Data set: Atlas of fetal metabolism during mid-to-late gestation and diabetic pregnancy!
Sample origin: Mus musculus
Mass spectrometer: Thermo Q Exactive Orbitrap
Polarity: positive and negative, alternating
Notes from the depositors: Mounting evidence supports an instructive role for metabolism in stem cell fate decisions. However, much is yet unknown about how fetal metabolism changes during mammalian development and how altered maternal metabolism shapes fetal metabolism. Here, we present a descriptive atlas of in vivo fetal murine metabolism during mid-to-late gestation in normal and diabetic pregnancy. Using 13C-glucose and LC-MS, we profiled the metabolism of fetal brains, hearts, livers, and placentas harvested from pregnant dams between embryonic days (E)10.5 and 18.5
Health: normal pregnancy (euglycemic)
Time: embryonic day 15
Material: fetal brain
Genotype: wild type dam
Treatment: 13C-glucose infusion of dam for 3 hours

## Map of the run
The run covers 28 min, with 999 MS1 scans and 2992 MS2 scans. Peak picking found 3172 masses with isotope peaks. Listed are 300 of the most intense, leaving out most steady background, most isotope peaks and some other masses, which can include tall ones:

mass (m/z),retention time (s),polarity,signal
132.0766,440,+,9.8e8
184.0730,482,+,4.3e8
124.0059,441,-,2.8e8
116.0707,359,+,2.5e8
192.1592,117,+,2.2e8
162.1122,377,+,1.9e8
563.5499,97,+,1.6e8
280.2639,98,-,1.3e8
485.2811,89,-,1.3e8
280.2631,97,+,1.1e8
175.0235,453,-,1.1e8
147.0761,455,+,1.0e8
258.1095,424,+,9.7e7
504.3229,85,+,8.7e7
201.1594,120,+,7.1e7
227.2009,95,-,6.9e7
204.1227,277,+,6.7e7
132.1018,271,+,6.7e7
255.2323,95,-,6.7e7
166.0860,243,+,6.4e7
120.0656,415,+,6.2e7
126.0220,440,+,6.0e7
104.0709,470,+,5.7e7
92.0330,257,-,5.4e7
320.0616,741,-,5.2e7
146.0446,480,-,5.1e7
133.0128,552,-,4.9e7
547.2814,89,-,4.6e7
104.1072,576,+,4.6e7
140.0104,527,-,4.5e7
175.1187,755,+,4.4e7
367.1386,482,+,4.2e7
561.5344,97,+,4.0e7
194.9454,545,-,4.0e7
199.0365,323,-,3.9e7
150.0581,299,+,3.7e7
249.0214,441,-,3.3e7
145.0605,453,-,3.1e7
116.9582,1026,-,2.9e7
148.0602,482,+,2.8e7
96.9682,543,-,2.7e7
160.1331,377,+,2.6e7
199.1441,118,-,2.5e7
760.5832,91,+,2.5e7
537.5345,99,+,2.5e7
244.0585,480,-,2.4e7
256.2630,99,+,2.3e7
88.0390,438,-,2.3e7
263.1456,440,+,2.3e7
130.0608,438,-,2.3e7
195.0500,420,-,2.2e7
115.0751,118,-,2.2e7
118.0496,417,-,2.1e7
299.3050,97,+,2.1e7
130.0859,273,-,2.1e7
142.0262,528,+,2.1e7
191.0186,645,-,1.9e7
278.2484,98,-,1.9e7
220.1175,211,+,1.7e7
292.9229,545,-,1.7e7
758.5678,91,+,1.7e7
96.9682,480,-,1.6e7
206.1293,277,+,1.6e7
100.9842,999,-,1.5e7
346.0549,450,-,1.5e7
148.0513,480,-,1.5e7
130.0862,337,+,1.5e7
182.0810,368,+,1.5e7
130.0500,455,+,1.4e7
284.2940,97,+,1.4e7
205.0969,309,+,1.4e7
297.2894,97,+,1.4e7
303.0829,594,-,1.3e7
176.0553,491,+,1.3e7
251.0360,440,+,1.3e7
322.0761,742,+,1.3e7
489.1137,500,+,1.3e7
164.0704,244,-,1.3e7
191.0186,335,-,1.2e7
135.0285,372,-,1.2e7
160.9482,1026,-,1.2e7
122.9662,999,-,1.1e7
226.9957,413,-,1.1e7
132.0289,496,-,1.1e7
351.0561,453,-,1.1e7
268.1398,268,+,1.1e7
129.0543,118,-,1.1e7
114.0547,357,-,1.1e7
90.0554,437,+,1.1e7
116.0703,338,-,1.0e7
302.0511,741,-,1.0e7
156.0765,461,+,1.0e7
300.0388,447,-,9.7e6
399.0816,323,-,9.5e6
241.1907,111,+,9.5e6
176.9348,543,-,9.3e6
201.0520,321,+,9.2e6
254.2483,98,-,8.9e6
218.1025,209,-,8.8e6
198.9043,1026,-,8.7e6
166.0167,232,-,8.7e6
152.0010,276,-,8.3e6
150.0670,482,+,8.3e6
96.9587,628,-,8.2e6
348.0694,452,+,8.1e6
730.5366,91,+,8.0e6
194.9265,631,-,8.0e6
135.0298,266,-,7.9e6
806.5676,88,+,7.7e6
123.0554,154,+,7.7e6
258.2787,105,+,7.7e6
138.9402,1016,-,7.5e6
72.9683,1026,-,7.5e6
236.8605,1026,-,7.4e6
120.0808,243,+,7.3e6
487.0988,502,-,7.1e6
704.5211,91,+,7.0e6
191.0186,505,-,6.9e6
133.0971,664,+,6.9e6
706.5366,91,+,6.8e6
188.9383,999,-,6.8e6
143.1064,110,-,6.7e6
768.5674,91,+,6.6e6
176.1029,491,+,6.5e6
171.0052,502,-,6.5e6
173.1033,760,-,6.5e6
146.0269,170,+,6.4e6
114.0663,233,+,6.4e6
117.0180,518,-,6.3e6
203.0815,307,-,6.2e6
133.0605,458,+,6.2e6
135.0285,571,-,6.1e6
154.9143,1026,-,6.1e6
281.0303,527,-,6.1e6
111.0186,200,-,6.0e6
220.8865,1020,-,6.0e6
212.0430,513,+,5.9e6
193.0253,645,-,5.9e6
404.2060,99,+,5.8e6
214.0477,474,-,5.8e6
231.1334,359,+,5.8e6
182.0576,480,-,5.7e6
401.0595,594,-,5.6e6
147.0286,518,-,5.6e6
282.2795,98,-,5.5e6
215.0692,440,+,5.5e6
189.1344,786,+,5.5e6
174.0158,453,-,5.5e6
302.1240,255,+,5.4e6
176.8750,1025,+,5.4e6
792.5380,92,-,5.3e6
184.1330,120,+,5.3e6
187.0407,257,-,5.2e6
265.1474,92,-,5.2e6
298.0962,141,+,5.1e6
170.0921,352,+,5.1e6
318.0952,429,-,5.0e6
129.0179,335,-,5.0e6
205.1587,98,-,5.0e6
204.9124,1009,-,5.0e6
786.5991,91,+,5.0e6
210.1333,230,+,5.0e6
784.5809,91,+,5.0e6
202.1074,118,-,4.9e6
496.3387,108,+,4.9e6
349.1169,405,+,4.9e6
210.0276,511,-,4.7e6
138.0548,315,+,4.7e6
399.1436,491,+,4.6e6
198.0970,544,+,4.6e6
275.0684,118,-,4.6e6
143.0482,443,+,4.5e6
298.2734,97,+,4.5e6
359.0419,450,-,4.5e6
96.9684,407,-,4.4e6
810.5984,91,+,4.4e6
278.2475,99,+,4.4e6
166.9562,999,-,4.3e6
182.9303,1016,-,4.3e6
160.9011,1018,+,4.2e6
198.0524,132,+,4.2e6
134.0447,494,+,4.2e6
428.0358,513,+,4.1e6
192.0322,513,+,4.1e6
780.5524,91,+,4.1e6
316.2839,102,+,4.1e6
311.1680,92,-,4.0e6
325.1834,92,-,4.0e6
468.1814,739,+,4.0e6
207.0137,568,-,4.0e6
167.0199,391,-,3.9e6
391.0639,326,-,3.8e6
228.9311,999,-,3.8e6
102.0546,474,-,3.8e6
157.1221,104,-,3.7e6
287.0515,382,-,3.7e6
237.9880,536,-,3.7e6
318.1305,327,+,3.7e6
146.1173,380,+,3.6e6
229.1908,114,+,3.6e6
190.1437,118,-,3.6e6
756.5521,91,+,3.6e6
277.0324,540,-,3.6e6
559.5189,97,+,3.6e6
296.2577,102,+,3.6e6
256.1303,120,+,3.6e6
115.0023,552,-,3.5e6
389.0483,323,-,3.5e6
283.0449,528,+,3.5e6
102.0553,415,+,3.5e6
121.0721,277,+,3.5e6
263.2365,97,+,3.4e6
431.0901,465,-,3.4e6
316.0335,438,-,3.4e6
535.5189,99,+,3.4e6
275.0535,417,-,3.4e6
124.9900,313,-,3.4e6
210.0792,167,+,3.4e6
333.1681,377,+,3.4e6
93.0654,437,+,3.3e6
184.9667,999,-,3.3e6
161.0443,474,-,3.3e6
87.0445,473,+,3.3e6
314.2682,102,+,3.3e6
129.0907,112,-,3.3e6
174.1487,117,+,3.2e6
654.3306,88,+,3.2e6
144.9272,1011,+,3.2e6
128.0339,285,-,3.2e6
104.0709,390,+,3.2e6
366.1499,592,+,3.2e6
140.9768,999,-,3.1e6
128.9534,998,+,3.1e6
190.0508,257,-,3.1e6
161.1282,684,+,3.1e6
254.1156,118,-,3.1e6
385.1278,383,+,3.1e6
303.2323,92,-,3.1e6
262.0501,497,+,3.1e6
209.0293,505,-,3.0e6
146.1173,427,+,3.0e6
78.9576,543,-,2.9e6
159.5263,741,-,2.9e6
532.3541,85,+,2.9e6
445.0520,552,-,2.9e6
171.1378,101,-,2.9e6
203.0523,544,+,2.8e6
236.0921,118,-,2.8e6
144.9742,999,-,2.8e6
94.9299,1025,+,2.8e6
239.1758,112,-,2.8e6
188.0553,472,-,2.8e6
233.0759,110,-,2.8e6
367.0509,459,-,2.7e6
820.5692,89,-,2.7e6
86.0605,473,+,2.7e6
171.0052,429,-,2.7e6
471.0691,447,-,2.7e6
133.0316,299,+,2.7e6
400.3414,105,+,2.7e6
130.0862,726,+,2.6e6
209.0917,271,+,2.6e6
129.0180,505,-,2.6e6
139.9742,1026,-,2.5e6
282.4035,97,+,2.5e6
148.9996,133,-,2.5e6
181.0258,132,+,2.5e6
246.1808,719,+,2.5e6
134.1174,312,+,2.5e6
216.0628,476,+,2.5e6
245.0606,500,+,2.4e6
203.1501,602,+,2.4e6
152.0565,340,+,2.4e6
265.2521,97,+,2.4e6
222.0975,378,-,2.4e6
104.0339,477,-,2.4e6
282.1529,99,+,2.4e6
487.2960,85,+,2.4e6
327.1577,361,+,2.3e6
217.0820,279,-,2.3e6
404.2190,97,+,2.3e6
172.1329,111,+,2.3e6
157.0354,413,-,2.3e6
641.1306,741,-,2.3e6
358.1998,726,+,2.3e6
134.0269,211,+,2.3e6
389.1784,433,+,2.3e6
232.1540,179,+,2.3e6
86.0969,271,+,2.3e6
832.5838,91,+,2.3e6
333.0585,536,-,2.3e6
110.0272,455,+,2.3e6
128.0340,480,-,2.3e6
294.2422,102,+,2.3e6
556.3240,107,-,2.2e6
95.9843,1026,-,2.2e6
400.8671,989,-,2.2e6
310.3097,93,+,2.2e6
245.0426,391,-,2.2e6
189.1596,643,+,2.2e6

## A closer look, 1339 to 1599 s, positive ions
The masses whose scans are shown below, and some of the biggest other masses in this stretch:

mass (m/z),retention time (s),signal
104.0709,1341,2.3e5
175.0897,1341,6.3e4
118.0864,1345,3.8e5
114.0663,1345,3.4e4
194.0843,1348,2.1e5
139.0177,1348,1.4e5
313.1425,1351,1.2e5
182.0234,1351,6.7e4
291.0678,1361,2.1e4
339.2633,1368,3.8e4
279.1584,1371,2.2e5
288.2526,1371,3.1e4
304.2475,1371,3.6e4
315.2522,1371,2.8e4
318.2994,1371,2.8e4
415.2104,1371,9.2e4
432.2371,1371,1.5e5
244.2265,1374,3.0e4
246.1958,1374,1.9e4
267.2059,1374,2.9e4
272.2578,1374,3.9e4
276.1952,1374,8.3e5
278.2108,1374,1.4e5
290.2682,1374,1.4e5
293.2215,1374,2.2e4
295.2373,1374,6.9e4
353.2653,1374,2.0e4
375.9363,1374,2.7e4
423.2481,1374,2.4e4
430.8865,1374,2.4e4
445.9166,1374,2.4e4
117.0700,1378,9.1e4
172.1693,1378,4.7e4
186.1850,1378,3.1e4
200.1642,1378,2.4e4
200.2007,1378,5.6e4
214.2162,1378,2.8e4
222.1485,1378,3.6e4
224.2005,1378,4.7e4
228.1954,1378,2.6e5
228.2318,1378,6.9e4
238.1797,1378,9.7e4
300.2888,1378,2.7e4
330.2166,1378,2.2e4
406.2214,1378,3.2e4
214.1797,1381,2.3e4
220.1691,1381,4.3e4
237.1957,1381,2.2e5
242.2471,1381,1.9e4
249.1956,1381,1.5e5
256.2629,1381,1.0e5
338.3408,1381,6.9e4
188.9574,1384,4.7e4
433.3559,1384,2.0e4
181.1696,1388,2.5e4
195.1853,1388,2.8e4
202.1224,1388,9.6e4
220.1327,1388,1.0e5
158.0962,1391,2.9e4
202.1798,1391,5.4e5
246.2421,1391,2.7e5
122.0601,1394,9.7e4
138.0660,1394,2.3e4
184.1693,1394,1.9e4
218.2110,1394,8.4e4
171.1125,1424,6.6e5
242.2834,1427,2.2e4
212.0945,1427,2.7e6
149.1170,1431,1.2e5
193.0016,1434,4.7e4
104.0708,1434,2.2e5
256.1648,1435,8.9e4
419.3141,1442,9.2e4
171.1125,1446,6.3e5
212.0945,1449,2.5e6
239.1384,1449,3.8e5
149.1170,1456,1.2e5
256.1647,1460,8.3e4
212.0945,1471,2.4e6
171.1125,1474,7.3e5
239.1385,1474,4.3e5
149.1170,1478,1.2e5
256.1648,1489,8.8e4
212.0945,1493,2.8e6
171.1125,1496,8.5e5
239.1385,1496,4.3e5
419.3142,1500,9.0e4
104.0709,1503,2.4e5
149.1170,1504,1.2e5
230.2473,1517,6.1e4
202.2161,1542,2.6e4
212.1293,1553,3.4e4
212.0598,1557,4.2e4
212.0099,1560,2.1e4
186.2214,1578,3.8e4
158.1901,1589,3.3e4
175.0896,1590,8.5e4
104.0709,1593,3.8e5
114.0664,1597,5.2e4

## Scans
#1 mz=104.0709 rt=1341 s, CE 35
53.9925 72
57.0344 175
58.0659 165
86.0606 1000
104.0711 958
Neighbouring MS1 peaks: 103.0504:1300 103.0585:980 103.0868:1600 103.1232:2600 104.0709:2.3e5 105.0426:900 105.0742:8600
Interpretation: Tentatively 3-aminoisobutanoic acid, CC(CN)C(=O)O (C4H9NO2, [M+H]+). (p = 0.62).
Fragment ions: 57.0344 = C3H5O+ loss of CH5NO | 58.0659 = C3H8N+ loss of CH2O2 | 86.0606 = C4H8NO+ loss of H2O | 104.0711 = C4H10NO2+ precursor
Candidates for C4H9NO2 [M+H]+, with the chance of each: 3-aminoisobutanoic acid, CC(CN)C(=O)O (62%) | something else (38%)

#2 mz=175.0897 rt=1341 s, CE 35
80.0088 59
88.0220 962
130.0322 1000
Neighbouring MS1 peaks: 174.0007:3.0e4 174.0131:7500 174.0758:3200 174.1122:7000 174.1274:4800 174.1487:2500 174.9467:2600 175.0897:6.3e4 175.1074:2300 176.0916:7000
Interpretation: Tentatively N,N-dimethylmorpholine-4-carbothioamide, CN(C)C(=S)N1CCOCC1 (C7H14N2OS, [M+H]+). This scan alone may not settle the call. (p = 0.55).
Fragment ions: 88.0220 = C3H6NS+ loss of C4H9NO | 130.0322 = C5H8NOS+ loss of C2H7N
Candidates for C7H14N2OS [M+H]+, with the chance of each: N,N-dimethylmorpholine-4-carbothioamide, CN(C)C(=S)N1CCOCC1 (55%) | something else (45%)

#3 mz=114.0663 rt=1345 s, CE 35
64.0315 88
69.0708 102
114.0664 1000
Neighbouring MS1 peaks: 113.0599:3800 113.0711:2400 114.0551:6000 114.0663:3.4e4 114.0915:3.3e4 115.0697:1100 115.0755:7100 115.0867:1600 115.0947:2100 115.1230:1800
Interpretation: The ion is C4H8N3O+. This scan alone may not settle the call. The spectrum may be mixed.

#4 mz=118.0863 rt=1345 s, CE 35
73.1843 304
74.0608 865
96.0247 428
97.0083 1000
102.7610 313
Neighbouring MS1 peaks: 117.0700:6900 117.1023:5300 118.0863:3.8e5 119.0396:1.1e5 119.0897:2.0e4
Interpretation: The ion is C5H12NO2+. This scan alone may not settle the call. Some main peaks are unassigned, so the spectrum may be mixed.

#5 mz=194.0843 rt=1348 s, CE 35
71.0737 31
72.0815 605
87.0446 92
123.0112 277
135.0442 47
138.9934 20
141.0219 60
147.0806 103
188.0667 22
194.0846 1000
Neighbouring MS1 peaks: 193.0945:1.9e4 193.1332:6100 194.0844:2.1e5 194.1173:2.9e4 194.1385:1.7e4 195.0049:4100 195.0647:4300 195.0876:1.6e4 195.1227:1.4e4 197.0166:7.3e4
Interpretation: Best ion formula, uncertain: C7H16NO3S+. (p = 0.77).
Fragment ions: 72.0815 = C4H10N+ | 87.0446 = C4H7O2+ | 123.0112 = C3H7O3S+ loss of C4H9N | 194.0846 = C7H16NO3S+ precursor

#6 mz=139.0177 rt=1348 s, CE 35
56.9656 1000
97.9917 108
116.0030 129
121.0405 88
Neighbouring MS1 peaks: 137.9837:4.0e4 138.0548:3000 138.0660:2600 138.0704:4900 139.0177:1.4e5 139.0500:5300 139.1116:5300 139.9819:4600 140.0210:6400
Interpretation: Probably not a sample metabolite as such: calcium adduct ion, CaC4H7N2O+. This scan alone may not settle the call. (p = 0.90)

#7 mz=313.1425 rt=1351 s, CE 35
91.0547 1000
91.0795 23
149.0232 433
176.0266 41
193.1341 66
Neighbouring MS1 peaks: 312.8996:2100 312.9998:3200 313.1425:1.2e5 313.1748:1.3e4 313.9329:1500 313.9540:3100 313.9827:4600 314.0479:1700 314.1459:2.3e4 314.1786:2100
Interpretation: [M+H]+ of C19H20O4; probably Benzyl butyl phthalate, CCCCOC(=O)c1ccccc1C(=O)OCc1ccccc1 or a near isomer. (p = 0.86).
Fragment ions: 91.0547 = C7H7+ | 149.0232 = C8H5O3+

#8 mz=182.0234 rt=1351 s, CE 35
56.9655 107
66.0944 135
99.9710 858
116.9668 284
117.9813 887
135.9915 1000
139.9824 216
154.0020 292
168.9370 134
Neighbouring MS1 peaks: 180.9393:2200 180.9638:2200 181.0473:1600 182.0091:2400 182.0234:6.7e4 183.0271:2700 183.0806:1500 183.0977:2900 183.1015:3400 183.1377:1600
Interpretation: Reads as inorganic or metal-containing ion. (p = 0.80)

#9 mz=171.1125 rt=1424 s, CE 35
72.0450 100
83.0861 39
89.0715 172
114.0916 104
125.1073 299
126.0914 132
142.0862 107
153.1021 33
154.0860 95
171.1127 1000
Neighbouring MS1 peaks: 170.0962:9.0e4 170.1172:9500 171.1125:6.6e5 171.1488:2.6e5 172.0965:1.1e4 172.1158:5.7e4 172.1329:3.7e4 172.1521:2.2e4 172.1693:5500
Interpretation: The ion is C8H15N2O2+. (p = 0.99).
Fragment ions: 72.0450 = C3H6NO+ loss of C5H9NO | 83.0861 = C6H11+ loss of C2H4N2O2 | 89.0715 = C3H9N2O+ loss of C5H6O | 114.0916 = C6H12NO+ loss of C2H3NO | 125.1073 = C7H13N2+ loss of CH2O2 | 126.0914 = C7H12NO+ loss of CH3NO | 142.0862 = C7H12NO2+ loss of CH3N | 153.1021 = C8H13N2O+ loss of H2O | 154.0860 = C8H12NO2+ loss of NH3 | 171.1127 = C8H15N2O2+ precursor
Candidates for C8H14N2O2 [M+H]+, with the chance of each: 1,5-diazecane-2,6-dione, O=C1CCCCNC(=O)CCN1 (10%) | something else (90%)

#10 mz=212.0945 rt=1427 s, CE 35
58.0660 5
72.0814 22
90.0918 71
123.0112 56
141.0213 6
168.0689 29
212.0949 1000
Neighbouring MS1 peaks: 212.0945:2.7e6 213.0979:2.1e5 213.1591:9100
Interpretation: The ion is C7H18NO4S+. (p = 1.00). Likely class: Organic sulfonic acids and derivatives.
Fragment ions: 58.0660 = C3H8N+ | 72.0814 = C4H10N+ | 90.0918 = C4H12NO+ | 123.0112 = C3H7O3S+ loss of C4H11NO | 141.0213 = C3H9O4S+ loss of C4H9N | 168.0689 = C5H14NO3S+ loss of C2H4O | 212.0949 = C7H18NO4S+ precursor

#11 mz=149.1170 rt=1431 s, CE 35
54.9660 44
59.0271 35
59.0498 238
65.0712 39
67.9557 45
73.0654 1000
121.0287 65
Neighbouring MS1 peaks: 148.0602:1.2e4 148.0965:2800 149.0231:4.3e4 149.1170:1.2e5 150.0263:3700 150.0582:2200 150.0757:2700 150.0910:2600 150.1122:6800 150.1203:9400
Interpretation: Ion C7H17O3+, likely [M+H]+ of C7H16O3; structure open. (p = 0.98).
Fragment ions: 59.0498 = C3H7O+ loss of C4H10O2 | 73.0654 = C4H9O+ loss of C3H8O2
Candidates for C7H16O3 [M+H]+, with the chance of each: 1-(1-methoxypropan-2-yloxy)propan-2-ol, COCC(C)OCC(C)O (21%) | 2-(2-methoxypropoxy)propan-1-ol, COC(C)COC(C)CO (3%) | something else (76%)

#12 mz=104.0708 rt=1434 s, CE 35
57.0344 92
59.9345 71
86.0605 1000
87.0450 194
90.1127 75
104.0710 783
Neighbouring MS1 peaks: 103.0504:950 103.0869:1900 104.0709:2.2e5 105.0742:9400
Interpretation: The ion is C4H10NO2+. (p = 0.95).
Fragment ions: 57.0344 = C3H5O+ loss of CH5NO | 86.0605 = C4H8NO+ loss of H2O | 87.0450 = C4H7O2+ loss of NH3 | 104.0710 = C4H10NO2+ precursor
Candidates for C4H9NO2 [M+H]+, with the chance of each: HBA, CC(O)CC(N)=O (6%) | amino(oxetan-3-yl)methanol, NC(O)C1COC1 (4%) | 3-amino-2-hydroxybutanal, CC(N)C(O)C=O (4%) | something else (86%)

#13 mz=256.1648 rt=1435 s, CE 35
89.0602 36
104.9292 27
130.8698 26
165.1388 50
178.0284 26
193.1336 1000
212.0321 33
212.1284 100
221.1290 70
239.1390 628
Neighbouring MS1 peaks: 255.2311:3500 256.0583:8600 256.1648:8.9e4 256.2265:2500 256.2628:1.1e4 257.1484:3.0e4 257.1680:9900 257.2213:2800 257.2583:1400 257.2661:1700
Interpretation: Ion C12H22N3O3+, likely [M+NH4]+ of C12H18N2O3; structure open. (p = 0.94).
Fragment ions: 165.1388 = C10H17N2+ loss of C2H5NO3 | 193.1336 = C11H17N2O+ loss of CH5NO2 | 212.1284 = C11H18NO3+ loss of CH4N2 | 221.1290 = C12H17N2O2+ loss of H2O + NH3 | 239.1390 = C12H19N2O3+ loss of NH3

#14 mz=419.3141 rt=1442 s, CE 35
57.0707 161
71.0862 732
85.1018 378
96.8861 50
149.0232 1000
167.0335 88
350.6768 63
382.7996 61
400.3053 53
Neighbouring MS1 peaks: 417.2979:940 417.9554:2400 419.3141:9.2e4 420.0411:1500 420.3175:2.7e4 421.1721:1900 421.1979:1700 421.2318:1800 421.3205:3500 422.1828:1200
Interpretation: The ion is C26H43O4+. (p = 1.00). Likely class: Benzene and substituted derivatives.
Fragment ions: 57.0707 = C4H9+ | 71.0862 = C5H11+ | 85.1018 = C6H13+ | 149.0232 = C8H5O3+ | 167.0335 = C8H7O4+

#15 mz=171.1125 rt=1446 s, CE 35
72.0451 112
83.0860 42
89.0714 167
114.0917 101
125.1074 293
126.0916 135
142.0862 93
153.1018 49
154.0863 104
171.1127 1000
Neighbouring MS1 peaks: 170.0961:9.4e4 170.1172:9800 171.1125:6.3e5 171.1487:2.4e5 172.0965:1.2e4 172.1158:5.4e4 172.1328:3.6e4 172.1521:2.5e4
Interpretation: The ion is C8H15N2O2+. (p = 0.99).
Fragment ions: 72.0451 = C3H6NO+ loss of C5H9NO | 83.0860 = C6H11+ loss of C2H4N2O2 | 89.0714 = C3H9N2O+ loss of C5H6O | 114.0917 = C6H12NO+ loss of C2H3NO | 125.1074 = C7H13N2+ loss of CH2O2 | 126.0916 = C7H12NO+ loss of CH3NO | 142.0862 = C7H12NO2+ loss of CH3N | 153.1018 = C8H13N2O+ loss of H2O | 154.0863 = C8H12NO2+ loss of NH3 | 171.1127 = C8H15N2O2+ precursor
Candidates for C8H14N2O2 [M+H]+, with the chance of each: 1,5-diazecane-2,6-dione, O=C1CCCCNC(=O)CCN1 (10%) | something else (90%)

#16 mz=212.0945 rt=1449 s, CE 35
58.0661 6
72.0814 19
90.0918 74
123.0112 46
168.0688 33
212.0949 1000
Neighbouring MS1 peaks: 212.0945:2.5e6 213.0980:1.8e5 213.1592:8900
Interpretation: The ion is C7H18NO4S+. (p = 1.00). Likely class: Organic sulfonic acids and derivatives.
Fragment ions: 58.0661 = C3H8N+ | 72.0814 = C4H10N+ | 90.0918 = C4H12NO+ | 123.0112 = C3H7O3S+ loss of C4H11NO | 168.0688 = C5H14NO3S+ loss of C2H4O | 212.0949 = C7H18NO4S+ precursor

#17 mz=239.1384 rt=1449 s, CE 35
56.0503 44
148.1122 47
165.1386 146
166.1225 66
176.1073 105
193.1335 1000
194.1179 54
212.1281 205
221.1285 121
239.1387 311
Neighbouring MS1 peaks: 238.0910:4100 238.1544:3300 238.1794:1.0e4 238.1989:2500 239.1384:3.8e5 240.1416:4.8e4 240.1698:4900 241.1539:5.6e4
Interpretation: The ion is C12H19N2O3+. (p = 0.98). Likely class: Carboxylic acids and derivatives.
Fragment ions: 56.0503 = C3H6N+ | 148.1122 = C10H14N+ loss of C2H5NO3 | 165.1386 = C10H17N2+ loss of C2H2O3 | 166.1225 = C10H16NO+ loss of C2H3NO2 | 176.1073 = C11H14NO+ loss of CH5NO2 | 193.1335 = C11H17N2O+ loss of CH2O2 | 194.1179 = C11H16NO2+ loss of CH3NO | 212.1281 = C11H18NO3+ loss of HCN | 221.1285 = C12H17N2O2+ loss of H2O | 239.1387 = C12H19N2O3+ precursor
Candidates for C12H18N2O3 [M+H]+, with the chance of each: O=C(O)C1C2CNCC(C2)C2CCCC(=O)N21 (4%) | 2-amino-6-(2-formyl-5-methylpyrrol-1-yl)hexanoic acid, Cc1ccc(C=O)n1CCCCC(N)C(=O)O (in silico) (4%) | O=C(O)C1CC2(CN1)CC1(CCCC1)NC2=O (3%) | something else (89%)

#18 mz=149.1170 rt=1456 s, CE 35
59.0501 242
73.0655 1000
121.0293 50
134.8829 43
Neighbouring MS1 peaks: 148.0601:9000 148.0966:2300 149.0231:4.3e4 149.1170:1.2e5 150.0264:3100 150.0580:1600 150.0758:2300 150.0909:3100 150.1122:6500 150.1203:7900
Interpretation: Ion C7H17O3+, likely [M+H]+ of C7H16O3; structure open. (p = 0.98). Likely class: Organooxygen compounds.
Fragment ions: 59.0501 = C3H7O+ loss of C4H10O2 | 73.0655 = C4H9O+ loss of C3H8O2
Candidates for C7H16O3 [M+H]+, with the chance of each: 1-(1-methoxypropan-2-yloxy)propan-2-ol, COCC(C)OCC(C)O (21%) | 2-(2-methoxypropoxy)propan-1-ol, COC(C)COC(C)CO (3%) | something else (76%)

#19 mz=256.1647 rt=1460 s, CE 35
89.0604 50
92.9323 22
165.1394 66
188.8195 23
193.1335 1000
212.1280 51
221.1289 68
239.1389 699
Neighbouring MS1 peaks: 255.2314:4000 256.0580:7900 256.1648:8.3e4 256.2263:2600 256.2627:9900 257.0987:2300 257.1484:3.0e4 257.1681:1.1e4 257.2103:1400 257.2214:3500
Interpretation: Ion C12H22N3O3+, likely [M+NH4]+ of C12H18N2O3; structure open. (p = 0.94).
Fragment ions: 165.1394 = C10H17N2+ loss of C2H5NO3 | 193.1335 = C11H17N2O+ loss of CH5NO2 | 212.1280 = C11H18NO3+ loss of CH4N2 | 221.1289 = C12H17N2O2+ loss of H2O + NH3 | 239.1389 = C12H19N2O3+ loss of NH3

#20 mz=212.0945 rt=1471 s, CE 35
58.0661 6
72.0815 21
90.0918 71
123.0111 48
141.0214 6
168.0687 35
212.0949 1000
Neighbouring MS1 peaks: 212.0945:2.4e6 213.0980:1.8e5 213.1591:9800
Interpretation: The ion is C7H18NO4S+. (p = 1.00). Likely class: Organic sulfonic acids and derivatives.
Fragment ions: 58.0661 = C3H8N+ | 72.0815 = C4H10N+ | 90.0918 = C4H12NO+ | 123.0111 = C3H7O3S+ loss of C4H11NO | 141.0214 = C3H9O4S+ loss of C4H9N | 168.0687 = C5H14NO3S+ loss of C2H4O | 212.0949 = C7H18NO4S+ precursor

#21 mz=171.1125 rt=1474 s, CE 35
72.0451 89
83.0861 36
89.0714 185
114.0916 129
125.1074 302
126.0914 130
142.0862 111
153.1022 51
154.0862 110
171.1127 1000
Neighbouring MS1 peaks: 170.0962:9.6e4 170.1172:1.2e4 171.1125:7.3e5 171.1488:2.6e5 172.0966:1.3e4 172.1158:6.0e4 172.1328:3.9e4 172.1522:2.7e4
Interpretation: The ion is C8H15N2O2+. (p = 0.99).
Fragment ions: 72.0451 = C3H6NO+ loss of C5H9NO | 83.0861 = C6H11+ loss of C2H4N2O2 | 89.0714 = C3H9N2O+ loss of C5H6O | 114.0916 = C6H12NO+ loss of C2H3NO | 125.1074 = C7H13N2+ loss of CH2O2 | 126.0914 = C7H12NO+ loss of CH3NO | 142.0862 = C7H12NO2+ loss of CH3N | 153.1022 = C8H13N2O+ loss of H2O | 154.0862 = C8H12NO2+ loss of NH3 | 171.1127 = C8H15N2O2+ precursor
Candidates for C8H14N2O2 [M+H]+, with the chance of each: 1,5-diazecane-2,6-dione, O=C1CCCCNC(=O)CCN1 (10%) | something else (90%)

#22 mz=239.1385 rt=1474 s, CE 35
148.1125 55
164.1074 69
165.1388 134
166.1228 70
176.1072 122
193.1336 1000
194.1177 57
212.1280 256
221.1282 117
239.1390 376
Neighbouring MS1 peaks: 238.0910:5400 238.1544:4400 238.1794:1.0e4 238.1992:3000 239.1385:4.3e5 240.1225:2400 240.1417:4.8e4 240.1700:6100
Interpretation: The ion is C12H19N2O3+. (p = 0.98). Likely class: Carboxylic acids and derivatives.
Fragment ions: 148.1125 = C10H14N+ loss of C2H5NO3 | 164.1074 = C10H14NO+ loss of C2H5NO2 | 165.1388 = C10H17N2+ loss of C2H2O3 | 166.1228 = C10H16NO+ loss of C2H3NO2 | 176.1072 = C11H14NO+ loss of CH5NO2 | 193.1336 = C11H17N2O+ loss of CH2O2 | 194.1177 = C11H16NO2+ loss of CH3NO | 212.1280 = C11H18NO3+ loss of HCN | 221.1282 = C12H17N2O2+ loss of H2O | 239.1390 = C12H19N2O3+ precursor
Candidates for C12H18N2O3 [M+H]+, with the chance of each: O=C(O)C1C2CNCC(C2)C2CCCC(=O)N21 (4%) | 2-amino-6-(2-formyl-5-methylpyrrol-1-yl)hexanoic acid, Cc1ccc(C=O)n1CCCCC(N)C(=O)O (in silico) (4%) | O=C(O)C1CC2(CN1)CC1(CCCC1)NC2=O (3%) | something else (89%)

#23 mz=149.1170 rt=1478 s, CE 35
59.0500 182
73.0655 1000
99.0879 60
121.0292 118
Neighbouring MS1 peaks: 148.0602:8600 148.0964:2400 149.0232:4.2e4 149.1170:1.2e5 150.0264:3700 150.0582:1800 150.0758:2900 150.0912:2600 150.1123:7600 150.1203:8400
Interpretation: Ion C7H17O3+, likely [M+H]+ of C7H16O3; structure open. (p = 0.98). Likely class: Organooxygen compounds.
Fragment ions: 59.0500 = C3H7O+ loss of C4H10O2 | 73.0655 = C4H9O+ loss of C3H8O2
Candidates for C7H16O3 [M+H]+, with the chance of each: 1-(1-methoxypropan-2-yloxy)propan-2-ol, COCC(C)OCC(C)O (21%) | 2-(2-methoxypropoxy)propan-1-ol, COC(C)COC(C)CO (3%) | something else (76%)

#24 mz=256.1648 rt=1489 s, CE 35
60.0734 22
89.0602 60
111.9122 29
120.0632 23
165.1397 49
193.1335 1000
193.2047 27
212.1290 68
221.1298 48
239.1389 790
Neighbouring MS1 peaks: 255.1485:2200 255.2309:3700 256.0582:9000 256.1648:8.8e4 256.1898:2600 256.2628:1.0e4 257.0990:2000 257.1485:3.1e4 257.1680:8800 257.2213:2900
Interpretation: Ion C12H22N3O3+, likely [M+NH4]+ of C12H18N2O3; structure open. (p = 0.94).
Fragment ions: 165.1397 = C10H17N2+ loss of C2H5NO3 | 193.1335 = C11H17N2O+ loss of CH5NO2 | 212.1290 = C11H18NO3+ loss of CH4N2 | 221.1298 = C12H17N2O2+ loss of H2O + NH3 | 239.1389 = C12H19N2O3+ loss of NH3

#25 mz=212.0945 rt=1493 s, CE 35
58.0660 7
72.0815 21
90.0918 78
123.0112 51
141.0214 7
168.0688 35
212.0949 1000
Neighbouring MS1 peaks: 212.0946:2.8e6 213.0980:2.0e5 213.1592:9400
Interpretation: The ion is C7H18NO4S+. (p = 1.00). Likely class: Organic sulfonic acids and derivatives.
Fragment ions: 58.0660 = C3H8N+ | 72.0815 = C4H10N+ | 90.0918 = C4H12NO+ | 123.0112 = C3H7O3S+ loss of C4H11NO | 141.0214 = C3H9O4S+ loss of C4H9N | 168.0688 = C5H14NO3S+ loss of C2H4O | 212.0949 = C7H18NO4S+ precursor

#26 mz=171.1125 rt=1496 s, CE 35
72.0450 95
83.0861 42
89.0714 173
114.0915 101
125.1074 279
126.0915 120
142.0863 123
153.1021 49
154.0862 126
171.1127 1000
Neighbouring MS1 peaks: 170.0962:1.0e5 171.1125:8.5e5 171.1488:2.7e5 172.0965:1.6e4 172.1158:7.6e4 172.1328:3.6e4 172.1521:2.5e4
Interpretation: The ion is C8H15N2O2+. (p = 0.99).
Fragment ions: 72.0450 = C3H6NO+ loss of C5H9NO | 83.0861 = C6H11+ loss of C2H4N2O2 | 89.0714 = C3H9N2O+ loss of C5H6O | 114.0915 = C6H12NO+ loss of C2H3NO | 125.1074 = C7H13N2+ loss of CH2O2 | 126.0915 = C7H12NO+ loss of CH3NO | 142.0863 = C7H12NO2+ loss of CH3N | 153.1021 = C8H13N2O+ loss of H2O | 154.0862 = C8H12NO2+ loss of NH3 | 171.1127 = C8H15N2O2+ precursor
Candidates for C8H14N2O2 [M+H]+, with the chance of each: 1,5-diazecane-2,6-dione, O=C1CCCCNC(=O)CCN1 (10%) | something else (90%)

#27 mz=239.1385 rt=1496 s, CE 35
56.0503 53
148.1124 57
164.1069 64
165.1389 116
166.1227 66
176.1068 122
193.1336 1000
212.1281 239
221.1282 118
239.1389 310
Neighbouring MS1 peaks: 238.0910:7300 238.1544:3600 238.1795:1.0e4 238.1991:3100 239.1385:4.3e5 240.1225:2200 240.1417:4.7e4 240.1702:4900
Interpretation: The ion is C12H19N2O3+. (p = 0.98). Likely class: Carboxylic acids and derivatives.
Fragment ions: 56.0503 = C3H6N+ | 148.1124 = C10H14N+ loss of C2H5NO3 | 164.1069 = C10H14NO+ loss of C2H5NO2 | 165.1389 = C10H17N2+ loss of C2H2O3 | 166.1227 = C10H16NO+ loss of C2H3NO2 | 176.1068 = C11H14NO+ loss of CH5NO2 | 193.1336 = C11H17N2O+ loss of CH2O2 | 212.1281 = C11H18NO3+ loss of HCN | 221.1282 = C12H17N2O2+ loss of H2O | 239.1389 = C12H19N2O3+ precursor
Candidates for C12H18N2O3 [M+H]+, with the chance of each: O=C(O)C1C2CNCC(C2)C2CCCC(=O)N21 (4%) | 2-amino-6-(2-formyl-5-methylpyrrol-1-yl)hexanoic acid, Cc1ccc(C=O)n1CCCCC(N)C(=O)O (in silico) (4%) | O=C(O)C1CC2(CN1)CC1(CCCC1)NC2=O (3%) | something else (89%)

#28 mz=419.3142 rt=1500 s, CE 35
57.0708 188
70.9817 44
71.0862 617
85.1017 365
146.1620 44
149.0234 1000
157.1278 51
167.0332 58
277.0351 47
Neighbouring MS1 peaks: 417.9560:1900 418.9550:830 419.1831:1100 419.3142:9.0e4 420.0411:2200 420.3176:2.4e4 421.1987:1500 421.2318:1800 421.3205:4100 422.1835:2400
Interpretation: The ion is best explained as C26H43O4+.
Fragment ions: 57.0708 = C4H9+ | 71.0862 = C5H11+ | 85.1017 = C6H13+ | 149.0234 = C8H5O3+ | 167.0332 = C8H7O4+

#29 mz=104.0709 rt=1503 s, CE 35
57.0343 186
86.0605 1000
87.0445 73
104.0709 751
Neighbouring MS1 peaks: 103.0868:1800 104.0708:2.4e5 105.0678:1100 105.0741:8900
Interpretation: The ion is C4H10NO2+. (p = 0.95).
Fragment ions: 57.0343 = C3H5O+ loss of CH5NO | 86.0605 = C4H8NO+ loss of H2O | 87.0445 = C4H7O2+ loss of NH3 | 104.0709 = C4H10NO2+ precursor
Candidates for C4H9NO2 [M+H]+, with the chance of each: HBA, CC(O)CC(N)=O (6%) | amino(oxetan-3-yl)methanol, NC(O)C1COC1 (4%) | 3-amino-2-hydroxybutanal, CC(N)C(O)C=O (4%) | something else (86%)

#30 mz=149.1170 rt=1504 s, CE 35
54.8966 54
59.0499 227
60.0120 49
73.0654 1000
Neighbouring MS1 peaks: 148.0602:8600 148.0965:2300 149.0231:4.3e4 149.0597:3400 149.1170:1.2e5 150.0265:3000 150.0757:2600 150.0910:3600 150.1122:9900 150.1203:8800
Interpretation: The ion is C7H17O3+. (p = 0.98). Likely class: Organooxygen compounds.
Fragment ions: 59.0499 = C3H7O+ loss of C4H10O2 | 73.0654 = C4H9O+ loss of C3H8O2

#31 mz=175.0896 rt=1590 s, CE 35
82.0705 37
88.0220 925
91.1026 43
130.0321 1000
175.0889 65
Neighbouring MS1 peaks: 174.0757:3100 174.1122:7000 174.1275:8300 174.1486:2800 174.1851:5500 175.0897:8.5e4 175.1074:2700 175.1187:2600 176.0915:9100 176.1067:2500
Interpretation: Best ion formula, uncertain: C7H15N2OS+. (p = 0.83).
Fragment ions: 88.0220 = C3H6NS+ loss of C4H9NO | 130.0321 = C5H8NOS+ loss of C2H7N | 175.0889 = C7H15N2OS+ precursor

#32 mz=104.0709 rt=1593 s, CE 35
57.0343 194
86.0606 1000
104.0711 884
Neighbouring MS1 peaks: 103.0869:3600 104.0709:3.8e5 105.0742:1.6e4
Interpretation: Best ion formula, uncertain: C4H10NO2+. (p = 0.88).
Fragment ions: 57.0343 = C3H5O+ loss of CH5NO | 86.0606 = C4H8NO+ loss of H2O | 104.0711 = C4H10NO2+ precursor

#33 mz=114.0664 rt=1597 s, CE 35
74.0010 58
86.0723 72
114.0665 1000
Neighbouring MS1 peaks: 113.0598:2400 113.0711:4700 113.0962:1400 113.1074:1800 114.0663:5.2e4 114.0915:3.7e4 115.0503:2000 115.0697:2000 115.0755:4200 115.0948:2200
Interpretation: The ion is C4H8N3O+. This scan alone may not settle the call.

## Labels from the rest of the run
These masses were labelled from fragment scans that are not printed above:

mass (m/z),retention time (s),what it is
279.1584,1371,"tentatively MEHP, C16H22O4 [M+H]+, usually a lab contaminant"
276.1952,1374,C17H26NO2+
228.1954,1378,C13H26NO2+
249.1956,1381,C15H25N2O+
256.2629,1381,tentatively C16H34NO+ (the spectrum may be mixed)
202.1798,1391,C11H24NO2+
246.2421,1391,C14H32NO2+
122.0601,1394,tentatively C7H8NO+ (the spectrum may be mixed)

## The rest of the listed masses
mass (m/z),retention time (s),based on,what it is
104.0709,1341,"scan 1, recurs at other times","tentatively 3-aminoisobutanoic acid, C4H9NO2 [M+H]+ (perhaps background, or a peak's tail)"
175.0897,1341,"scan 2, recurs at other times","tentatively N,N-dimethylmorpholine-4-carbothioamide, C7H14N2OS [M+H]+ (perhaps background, or a peak's tail)"
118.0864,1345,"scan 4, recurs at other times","probably C5H12NO2+ (the spectrum may be mixed) (perhaps background, or a peak's tail)"
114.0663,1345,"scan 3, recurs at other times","probably C4H8N3O+ (the spectrum may be mixed) (perhaps background, or a peak's tail)"
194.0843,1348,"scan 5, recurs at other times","tentatively C7H16NO3S+ (perhaps background, or a peak's tail)"
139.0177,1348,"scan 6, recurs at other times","probably a calcium adduct ion (perhaps background, or a peak's tail)"
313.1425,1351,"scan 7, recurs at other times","likely Benzyl butyl phthalate or an isomer, C19H20O4 [M+H]+, usually a lab contaminant (perhaps background, or a peak's tail)"
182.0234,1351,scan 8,probably an inorganic or metal-containing ion
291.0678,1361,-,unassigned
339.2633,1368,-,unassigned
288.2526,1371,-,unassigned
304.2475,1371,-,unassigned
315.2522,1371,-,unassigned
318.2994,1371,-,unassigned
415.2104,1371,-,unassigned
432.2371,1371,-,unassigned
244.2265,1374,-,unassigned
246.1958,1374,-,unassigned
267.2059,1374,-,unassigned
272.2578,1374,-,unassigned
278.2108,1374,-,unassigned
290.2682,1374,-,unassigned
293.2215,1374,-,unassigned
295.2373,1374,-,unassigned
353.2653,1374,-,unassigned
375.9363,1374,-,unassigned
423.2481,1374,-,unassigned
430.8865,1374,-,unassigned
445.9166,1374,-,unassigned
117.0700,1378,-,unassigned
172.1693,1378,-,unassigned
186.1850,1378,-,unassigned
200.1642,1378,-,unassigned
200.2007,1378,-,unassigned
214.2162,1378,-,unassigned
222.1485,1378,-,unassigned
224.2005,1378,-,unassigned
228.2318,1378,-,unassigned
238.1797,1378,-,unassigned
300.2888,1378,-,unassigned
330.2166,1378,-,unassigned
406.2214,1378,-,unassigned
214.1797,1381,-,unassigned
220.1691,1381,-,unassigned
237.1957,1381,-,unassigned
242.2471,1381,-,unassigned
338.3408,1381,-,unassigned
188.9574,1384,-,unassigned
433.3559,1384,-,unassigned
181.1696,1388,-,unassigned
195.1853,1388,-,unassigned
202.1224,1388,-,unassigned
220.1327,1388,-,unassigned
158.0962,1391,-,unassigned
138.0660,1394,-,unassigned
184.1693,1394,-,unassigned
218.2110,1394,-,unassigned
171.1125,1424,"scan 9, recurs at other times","C8H15N2O2+ (perhaps background, or a peak's tail)"
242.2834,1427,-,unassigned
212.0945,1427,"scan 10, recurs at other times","C7H18NO4S+ (perhaps background, or a peak's tail)"
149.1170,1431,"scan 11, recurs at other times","probably C7H16O3 [M+H]+ (perhaps background, or a peak's tail)"
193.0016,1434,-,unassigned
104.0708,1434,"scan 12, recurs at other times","C4H10NO2+ (perhaps background, or a peak's tail)"
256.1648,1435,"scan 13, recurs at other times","probably C12H18N2O3 [M+NH4]+ (perhaps background, or a peak's tail)"
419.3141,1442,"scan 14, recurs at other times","C26H43O4+ (perhaps background, or a peak's tail)"
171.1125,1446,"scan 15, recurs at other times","C8H15N2O2+ (perhaps background, or a peak's tail)"
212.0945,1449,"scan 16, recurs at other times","C7H18NO4S+ (perhaps background, or a peak's tail)"
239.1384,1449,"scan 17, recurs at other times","C12H19N2O3+ (perhaps background, or a peak's tail)"
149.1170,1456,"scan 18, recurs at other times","probably C7H16O3 [M+H]+ (perhaps background, or a peak's tail)"
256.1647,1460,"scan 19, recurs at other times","probably C12H18N2O3 [M+NH4]+ (perhaps background, or a peak's tail)"
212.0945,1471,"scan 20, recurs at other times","C7H18NO4S+ (perhaps background, or a peak's tail)"
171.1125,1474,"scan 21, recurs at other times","C8H15N2O2+ (perhaps background, or a peak's tail)"
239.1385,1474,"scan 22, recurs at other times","C12H19N2O3+ (perhaps background, or a peak's tail)"
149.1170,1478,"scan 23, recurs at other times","probably C7H16O3 [M+H]+ (perhaps background, or a peak's tail)"
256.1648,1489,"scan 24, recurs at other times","probably C12H18N2O3 [M+NH4]+ (perhaps background, or a peak's tail)"
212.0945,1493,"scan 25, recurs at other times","C7H18NO4S+ (perhaps background, or a peak's tail)"
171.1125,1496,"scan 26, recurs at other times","C8H15N2O2+ (perhaps background, or a peak's tail)"
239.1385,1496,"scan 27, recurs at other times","C12H19N2O3+ (perhaps background, or a peak's tail)"
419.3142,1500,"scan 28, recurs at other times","C26H43O4+ (perhaps background, or a peak's tail)"
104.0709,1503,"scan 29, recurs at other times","C4H10NO2+ (perhaps background, or a peak's tail)"
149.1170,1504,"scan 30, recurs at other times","C7H17O3+ (perhaps background, or a peak's tail)"
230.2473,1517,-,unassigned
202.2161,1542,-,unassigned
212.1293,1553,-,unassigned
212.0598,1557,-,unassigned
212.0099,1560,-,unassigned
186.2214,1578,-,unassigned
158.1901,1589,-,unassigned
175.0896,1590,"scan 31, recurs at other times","tentatively C7H15N2OS+ (perhaps background, or a peak's tail)"
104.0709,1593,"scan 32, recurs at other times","tentatively C4H10NO2+ (perhaps background, or a peak's tail)"
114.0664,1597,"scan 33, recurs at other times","probably C4H8N3O+ (perhaps background, or a peak's tail)"